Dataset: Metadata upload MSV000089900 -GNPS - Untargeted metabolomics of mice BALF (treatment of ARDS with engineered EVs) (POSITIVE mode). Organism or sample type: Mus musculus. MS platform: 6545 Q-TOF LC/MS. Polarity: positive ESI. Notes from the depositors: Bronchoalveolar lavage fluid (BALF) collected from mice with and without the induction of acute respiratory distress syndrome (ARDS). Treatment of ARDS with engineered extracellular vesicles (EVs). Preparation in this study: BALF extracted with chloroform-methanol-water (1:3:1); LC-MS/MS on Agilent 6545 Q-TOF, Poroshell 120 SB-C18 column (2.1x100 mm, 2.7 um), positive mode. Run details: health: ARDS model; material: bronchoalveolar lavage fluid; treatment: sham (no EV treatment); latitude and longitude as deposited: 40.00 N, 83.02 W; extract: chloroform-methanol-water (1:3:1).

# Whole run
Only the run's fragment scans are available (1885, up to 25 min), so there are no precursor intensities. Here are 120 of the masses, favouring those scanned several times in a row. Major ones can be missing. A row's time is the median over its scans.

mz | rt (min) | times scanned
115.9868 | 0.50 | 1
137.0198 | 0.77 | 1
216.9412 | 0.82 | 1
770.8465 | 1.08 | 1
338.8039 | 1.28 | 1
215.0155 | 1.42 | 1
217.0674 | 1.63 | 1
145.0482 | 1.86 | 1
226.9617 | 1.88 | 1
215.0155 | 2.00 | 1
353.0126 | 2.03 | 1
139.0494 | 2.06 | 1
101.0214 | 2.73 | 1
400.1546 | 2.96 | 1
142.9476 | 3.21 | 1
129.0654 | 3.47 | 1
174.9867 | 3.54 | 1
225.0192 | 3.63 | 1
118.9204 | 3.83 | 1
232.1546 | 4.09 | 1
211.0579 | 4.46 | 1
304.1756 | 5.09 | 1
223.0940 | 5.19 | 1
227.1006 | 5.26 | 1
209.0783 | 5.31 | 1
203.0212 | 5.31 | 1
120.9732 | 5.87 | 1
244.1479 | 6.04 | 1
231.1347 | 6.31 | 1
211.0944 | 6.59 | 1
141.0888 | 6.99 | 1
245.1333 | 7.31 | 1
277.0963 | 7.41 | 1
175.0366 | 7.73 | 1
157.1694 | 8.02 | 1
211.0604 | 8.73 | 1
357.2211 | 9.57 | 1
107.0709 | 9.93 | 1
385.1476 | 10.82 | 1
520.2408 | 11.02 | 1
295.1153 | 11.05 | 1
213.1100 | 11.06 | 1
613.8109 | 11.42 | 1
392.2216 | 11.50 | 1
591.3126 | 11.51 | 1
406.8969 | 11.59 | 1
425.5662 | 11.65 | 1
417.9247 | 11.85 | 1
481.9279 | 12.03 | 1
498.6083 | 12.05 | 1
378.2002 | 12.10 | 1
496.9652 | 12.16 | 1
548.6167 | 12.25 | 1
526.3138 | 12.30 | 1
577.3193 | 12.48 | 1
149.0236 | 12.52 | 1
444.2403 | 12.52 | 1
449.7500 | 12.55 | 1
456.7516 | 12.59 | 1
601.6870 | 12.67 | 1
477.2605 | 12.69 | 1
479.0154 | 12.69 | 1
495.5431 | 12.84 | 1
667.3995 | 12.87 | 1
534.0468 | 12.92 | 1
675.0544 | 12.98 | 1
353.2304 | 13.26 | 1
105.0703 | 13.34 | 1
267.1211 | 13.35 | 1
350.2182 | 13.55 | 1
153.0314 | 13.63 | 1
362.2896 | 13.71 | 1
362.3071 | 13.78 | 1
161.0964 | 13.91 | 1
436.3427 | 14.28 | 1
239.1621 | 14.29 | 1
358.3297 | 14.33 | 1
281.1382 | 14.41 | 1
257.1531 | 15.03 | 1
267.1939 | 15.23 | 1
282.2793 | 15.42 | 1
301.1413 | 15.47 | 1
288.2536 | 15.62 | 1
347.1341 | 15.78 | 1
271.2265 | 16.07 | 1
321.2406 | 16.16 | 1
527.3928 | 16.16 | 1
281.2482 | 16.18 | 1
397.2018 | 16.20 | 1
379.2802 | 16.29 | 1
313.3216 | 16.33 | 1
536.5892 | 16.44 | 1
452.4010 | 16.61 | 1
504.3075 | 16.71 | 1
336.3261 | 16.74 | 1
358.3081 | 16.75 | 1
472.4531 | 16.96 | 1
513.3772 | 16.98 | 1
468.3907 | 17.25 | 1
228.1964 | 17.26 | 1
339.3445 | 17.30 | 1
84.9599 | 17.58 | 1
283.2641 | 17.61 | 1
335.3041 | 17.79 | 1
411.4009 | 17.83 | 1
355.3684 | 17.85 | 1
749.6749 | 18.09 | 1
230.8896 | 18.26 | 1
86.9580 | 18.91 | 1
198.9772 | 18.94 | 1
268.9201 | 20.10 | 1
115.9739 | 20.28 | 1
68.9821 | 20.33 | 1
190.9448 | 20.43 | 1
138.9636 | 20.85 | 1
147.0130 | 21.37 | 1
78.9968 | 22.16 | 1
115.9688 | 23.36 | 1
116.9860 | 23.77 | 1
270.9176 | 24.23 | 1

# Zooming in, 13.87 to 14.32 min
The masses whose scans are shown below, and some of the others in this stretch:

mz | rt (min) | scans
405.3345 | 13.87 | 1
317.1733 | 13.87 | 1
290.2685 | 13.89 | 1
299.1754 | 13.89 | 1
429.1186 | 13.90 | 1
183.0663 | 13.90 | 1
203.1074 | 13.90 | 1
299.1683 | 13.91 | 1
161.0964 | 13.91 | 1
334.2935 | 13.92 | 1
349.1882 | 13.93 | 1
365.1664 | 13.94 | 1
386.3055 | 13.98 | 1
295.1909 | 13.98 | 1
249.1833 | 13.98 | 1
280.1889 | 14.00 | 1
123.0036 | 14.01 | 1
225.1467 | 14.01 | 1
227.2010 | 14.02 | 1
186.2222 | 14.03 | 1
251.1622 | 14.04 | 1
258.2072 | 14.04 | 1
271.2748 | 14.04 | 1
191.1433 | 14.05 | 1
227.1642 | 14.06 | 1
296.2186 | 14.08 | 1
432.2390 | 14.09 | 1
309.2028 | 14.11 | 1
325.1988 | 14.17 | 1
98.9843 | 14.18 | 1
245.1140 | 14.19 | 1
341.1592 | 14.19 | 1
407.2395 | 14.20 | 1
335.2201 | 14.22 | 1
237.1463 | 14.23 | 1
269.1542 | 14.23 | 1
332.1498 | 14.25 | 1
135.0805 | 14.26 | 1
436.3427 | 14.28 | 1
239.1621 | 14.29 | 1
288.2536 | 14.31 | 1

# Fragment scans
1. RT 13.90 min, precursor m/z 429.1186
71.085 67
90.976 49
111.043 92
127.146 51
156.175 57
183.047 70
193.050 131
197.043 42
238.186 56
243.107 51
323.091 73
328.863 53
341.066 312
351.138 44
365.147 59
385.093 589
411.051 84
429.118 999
Ion C22H21O9+, likely [M+H]+ of C22H20O9; structure open. A better scan would help confirm this.
Candidates for C22H20O9 [M+H]+, with the chance of each:
  O=C1OCCOCCOC(=O)c2ccc(cc2)C(=O)OCCOC(=O)c2ccc1cc2, p=0.29
  O=C1OCCOCCOC(=O)c2cccc(c2)C(=O)OCCOC(=O)c2cccc1c2, p=0.13
  O=C1OCCOCCOC(=O)c2ccccc2C(=O)OCCOC(=O)c2ccccc21, p=0.03
  none of these, p=0.55

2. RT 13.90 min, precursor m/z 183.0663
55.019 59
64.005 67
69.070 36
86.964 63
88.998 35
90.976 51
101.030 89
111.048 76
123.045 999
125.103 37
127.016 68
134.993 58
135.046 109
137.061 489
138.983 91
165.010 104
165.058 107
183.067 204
Neutral losses: CH2O2 to 137.061, C2H4O2 to 123.045. Fragment formulas: 137.061 C8H9O2+, 123.045 C7H7O2+, 55.019 C3H3O+. Ion C9H11O4+, likely [M+H]+ of C9H10O4; structure open.
Candidates for C9H10O4 [M+H]+, with the chance of each:
  O=C(O)CCc1ccc(O)cc1O, p=0.07
  Dihydrocaffeic acid, O=C(O)CCc1ccc(O)c(O)c1, p=0.03
  none of these, p=0.90

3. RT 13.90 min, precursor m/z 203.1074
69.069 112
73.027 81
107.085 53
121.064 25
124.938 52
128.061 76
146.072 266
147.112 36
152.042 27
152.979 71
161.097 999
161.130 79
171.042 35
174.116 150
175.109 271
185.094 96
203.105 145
Neutral losses: C2H2O to 161.097. Fragments: 185.094 C13H13O+, 161.097 C11H13O+, 107.085 C8H11+, 73.027 C3H5O2+, 69.069 C5H9+. Best ion formula, uncertain: C13H15O2+.
Candidates for C13H14O2 [M+H]+, with the chance of each:
  octadecanoyl-[ACP], C=C(C)C1Cc2cc(C(C)=O)ccc2O1, p=0.13
  none of these, p=0.87

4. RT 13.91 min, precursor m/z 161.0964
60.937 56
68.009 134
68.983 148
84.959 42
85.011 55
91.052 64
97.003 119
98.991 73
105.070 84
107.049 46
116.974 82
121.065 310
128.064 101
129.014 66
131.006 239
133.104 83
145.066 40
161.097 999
Best ion formula, uncertain: C11H13O+. A better scan would help confirm this.

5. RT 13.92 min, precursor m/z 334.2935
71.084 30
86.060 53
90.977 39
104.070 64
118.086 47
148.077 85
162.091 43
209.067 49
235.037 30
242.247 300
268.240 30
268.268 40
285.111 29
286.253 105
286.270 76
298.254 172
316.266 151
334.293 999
Ion C18H40NO4+, likely [M+H]+ of C18H39NO4; structure open. A better scan would help confirm this.
Candidates for C18H39NO4 [M+H]+, with the chance of each:
  CCCCCCCCCCCC[N+]([O-])(CCO)CCOCCO (in silico), p=0.11
  3-[2,3-dihydroxypropyl(dodecyl)amino]propane-1,2-diol, CCCCCCCCCCCCN(CC(O)CO)CC(O)CO, p=0.10
  none of these, p=0.79

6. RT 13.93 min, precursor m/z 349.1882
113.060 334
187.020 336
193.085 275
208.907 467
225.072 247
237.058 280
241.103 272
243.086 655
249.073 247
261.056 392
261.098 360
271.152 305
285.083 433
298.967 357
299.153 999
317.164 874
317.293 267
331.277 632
Neutral losses: CH4O to 317.164.

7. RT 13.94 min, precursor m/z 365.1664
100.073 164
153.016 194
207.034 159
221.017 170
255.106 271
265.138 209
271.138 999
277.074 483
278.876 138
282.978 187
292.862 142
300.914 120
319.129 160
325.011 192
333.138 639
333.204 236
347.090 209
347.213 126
Neutral losses: CH4O to 333.138.

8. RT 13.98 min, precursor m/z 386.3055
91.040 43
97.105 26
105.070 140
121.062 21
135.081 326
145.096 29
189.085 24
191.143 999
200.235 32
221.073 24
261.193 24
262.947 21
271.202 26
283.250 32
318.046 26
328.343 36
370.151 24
Best ion formula, uncertain: C25H40NO2+.

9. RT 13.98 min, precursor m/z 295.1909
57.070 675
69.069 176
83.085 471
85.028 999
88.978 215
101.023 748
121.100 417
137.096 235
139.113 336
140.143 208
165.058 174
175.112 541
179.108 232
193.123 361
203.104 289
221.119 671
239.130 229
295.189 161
Neutral losses: C4H8 to 239.130. Ion C17H27O4+, likely [M+H]+ of C17H26O4; structure open.

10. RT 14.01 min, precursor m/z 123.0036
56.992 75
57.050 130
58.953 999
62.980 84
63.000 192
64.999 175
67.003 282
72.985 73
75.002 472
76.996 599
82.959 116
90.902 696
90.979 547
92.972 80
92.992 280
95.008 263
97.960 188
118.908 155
Reads as inorganic or metal-containing ion. A better scan would help confirm this.

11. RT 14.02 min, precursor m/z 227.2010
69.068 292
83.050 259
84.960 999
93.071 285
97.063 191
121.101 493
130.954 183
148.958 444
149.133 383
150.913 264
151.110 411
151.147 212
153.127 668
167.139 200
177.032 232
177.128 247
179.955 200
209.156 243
Unassigned.

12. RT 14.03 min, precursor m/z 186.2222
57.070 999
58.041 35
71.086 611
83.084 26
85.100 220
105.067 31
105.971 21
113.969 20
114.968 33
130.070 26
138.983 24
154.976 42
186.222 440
Composition C12H28N+; not identified further. Class: Organonitrogen compounds.

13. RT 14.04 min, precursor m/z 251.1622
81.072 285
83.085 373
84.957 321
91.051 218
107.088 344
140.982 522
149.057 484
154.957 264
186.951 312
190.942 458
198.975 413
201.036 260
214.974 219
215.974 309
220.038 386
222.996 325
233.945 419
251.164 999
Unknown.

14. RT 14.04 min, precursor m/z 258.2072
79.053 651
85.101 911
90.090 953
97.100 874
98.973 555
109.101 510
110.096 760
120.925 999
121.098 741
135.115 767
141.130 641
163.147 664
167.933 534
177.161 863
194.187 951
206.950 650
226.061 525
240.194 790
Neutral losses: H2O to 240.194. Best ion formula, uncertain: C14H28NO3+.

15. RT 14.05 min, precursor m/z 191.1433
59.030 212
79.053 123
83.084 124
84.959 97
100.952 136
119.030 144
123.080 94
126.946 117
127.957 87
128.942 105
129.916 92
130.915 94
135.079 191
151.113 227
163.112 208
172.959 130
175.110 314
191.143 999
Neutral losses: C2H4 to 163.112, C5H8 to 123.080. Assigned ions: 175.110 C12H15O+, 163.112 C11H15O+, 151.113 C10H15O+, 135.079 C9H11O+. Best ion formula, uncertain: C13H19O+.

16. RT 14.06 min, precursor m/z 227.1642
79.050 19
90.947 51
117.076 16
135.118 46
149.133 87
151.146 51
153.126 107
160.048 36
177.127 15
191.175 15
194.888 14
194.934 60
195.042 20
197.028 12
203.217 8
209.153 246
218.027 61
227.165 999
Neutral losses: H2O to 209.153. Fragment formulas: 209.153 C13H21O2+, 153.126 C10H17O+, 149.133 C11H17+. Best ion formula, uncertain: C13H23O3+.
Candidates for C13H22O3 [M+H]+, with the chance of each:
  COC(=O)CC12CCC(C)(C(O)C1)C2(C)C, p=0.10
  C=C1C(C)(C)CCC(O)C1(C)CC(=O)OC, p=0.05
  methyl 2-(1-hydroxy-2-pentylcyclopent-2-en-1-yl)acetate, CCCCCC1=CCCC1(O)CC(=O)OC, p=0.04
  none of these, p=0.81

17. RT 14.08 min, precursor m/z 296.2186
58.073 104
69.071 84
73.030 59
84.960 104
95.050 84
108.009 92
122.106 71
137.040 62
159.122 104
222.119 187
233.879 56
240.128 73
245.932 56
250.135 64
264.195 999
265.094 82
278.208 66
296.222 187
Candidate ion formulas, none certain: C17H30NO3+ 0.46.

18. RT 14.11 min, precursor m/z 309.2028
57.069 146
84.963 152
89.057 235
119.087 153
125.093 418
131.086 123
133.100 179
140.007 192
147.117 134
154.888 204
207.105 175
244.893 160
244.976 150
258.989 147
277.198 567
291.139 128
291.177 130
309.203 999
Unassigned.

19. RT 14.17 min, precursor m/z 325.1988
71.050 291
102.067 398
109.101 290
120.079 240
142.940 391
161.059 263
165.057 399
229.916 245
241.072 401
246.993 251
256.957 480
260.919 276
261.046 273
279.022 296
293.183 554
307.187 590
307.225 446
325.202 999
Neutral losses: H2O to 307.187. Best ion formula, uncertain: C18H29O5+. This spectrum alone may not be enough to confirm it. Some main peaks are unassigned, so the spectrum may be mixed.

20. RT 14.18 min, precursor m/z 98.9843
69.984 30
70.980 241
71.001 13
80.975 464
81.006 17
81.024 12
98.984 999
Reads as inorganic or metal-containing ion.

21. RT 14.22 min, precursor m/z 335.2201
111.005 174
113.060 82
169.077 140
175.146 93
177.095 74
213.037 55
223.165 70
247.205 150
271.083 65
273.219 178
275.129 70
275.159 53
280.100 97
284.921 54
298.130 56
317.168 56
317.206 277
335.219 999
Best ion formula, uncertain: C18H32NaO4+. A better scan would help confirm this.

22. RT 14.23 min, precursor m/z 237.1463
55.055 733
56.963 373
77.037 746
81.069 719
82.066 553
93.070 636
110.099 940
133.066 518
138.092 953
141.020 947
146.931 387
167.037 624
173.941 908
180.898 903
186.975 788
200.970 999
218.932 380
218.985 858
Unassigned.

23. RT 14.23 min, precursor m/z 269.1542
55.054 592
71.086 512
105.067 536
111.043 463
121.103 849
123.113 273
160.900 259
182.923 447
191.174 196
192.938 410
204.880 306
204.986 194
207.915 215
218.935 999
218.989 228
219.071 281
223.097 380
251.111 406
Unknown.

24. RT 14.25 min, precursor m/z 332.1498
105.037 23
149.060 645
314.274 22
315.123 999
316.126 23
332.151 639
Neutral losses: NH3 to 315.123. Assigned ions: 315.123 C18H19O5+, 149.060 C9H9O2+. Likely Diethylene glycol dibenzoate, O=C(OCCOCCOC(=O)c1ccccc1)c1ccccc1 (C18H18O5, [M+NH4]+). Class: Benzene and substituted derivatives.
Candidates for C18H18O5 [M+NH4]+, with the chance of each:
  Diethylene glycol dibenzoate, O=C(OCCOCCOC(=O)c1ccccc1)c1ccccc1, p=0.83
  none of these, p=0.17

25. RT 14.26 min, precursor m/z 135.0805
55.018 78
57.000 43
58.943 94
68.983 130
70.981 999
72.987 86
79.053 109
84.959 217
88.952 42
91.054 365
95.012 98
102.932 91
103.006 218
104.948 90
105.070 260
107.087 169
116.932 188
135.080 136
Neutral losses: CH2O to 105.070. Ion C9H11O+, likely [M+H]+ of C9H10O; structure open. Some main peaks are unassigned, so the spectrum may be mixed.

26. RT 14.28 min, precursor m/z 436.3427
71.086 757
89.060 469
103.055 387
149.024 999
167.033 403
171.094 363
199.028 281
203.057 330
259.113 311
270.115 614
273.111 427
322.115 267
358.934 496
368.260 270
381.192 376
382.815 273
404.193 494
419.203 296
Unassigned.

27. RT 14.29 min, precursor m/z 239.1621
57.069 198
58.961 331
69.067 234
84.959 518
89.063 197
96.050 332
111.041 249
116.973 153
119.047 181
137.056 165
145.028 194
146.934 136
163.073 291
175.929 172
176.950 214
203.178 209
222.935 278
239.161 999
Best ion formula, uncertain: C12H24NaO3+. This ion alone may not settle the call. Some main peaks are unassigned, so the spectrum may be mixed.

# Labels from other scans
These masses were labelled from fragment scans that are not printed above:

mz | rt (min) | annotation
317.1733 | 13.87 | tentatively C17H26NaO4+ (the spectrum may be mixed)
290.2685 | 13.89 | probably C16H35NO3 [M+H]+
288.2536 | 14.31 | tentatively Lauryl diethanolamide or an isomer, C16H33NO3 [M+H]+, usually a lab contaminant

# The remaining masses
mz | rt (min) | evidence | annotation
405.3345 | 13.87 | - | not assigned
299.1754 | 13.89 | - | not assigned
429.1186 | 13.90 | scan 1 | probably C22H20O9 [M+H]+
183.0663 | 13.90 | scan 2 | probably C9H10O4 [M+H]+
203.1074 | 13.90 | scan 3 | tentatively C13H15O2+
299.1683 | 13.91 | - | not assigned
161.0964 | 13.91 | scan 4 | tentatively C11H13O+
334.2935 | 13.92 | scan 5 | probably C18H39NO4 [M+H]+
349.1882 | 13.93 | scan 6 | not assigned
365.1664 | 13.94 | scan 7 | not assigned
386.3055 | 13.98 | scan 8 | tentatively C25H40NO2+
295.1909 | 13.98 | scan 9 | probably C17H26O4 [M+H]+
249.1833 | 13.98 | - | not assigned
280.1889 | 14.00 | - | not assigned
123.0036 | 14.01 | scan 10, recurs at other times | probably an inorganic or metal-containing ion (perhaps background, or a peak's tail)
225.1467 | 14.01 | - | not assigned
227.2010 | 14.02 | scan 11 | not assigned
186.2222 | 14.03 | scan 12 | C12H28N+
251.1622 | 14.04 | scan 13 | not assigned
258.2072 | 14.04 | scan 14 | tentatively C14H28NO3+
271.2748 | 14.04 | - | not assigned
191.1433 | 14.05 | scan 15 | tentatively C13H19O+
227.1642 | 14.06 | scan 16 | tentatively C13H23O3+
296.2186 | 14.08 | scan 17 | not assigned
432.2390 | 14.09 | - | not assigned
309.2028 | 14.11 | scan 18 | not assigned
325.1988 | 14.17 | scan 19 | tentatively C18H29O5+ (the spectrum may be mixed)
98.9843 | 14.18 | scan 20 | probably an inorganic or metal-containing ion
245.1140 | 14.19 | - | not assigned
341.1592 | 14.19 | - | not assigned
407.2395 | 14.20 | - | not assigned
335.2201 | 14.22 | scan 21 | tentatively C18H32NaO4+
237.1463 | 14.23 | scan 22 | not assigned
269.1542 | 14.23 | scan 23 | not assigned
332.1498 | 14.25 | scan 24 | likely Diethylene glycol dibenzoate, C18H18O5 [M+NH4]+, usually a lab contaminant
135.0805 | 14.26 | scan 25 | probably C9H10O [M+H]+ (the spectrum may be mixed)
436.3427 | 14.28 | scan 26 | not assigned
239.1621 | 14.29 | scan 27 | tentatively C12H24NaO3+ (the spectrum may be mixed)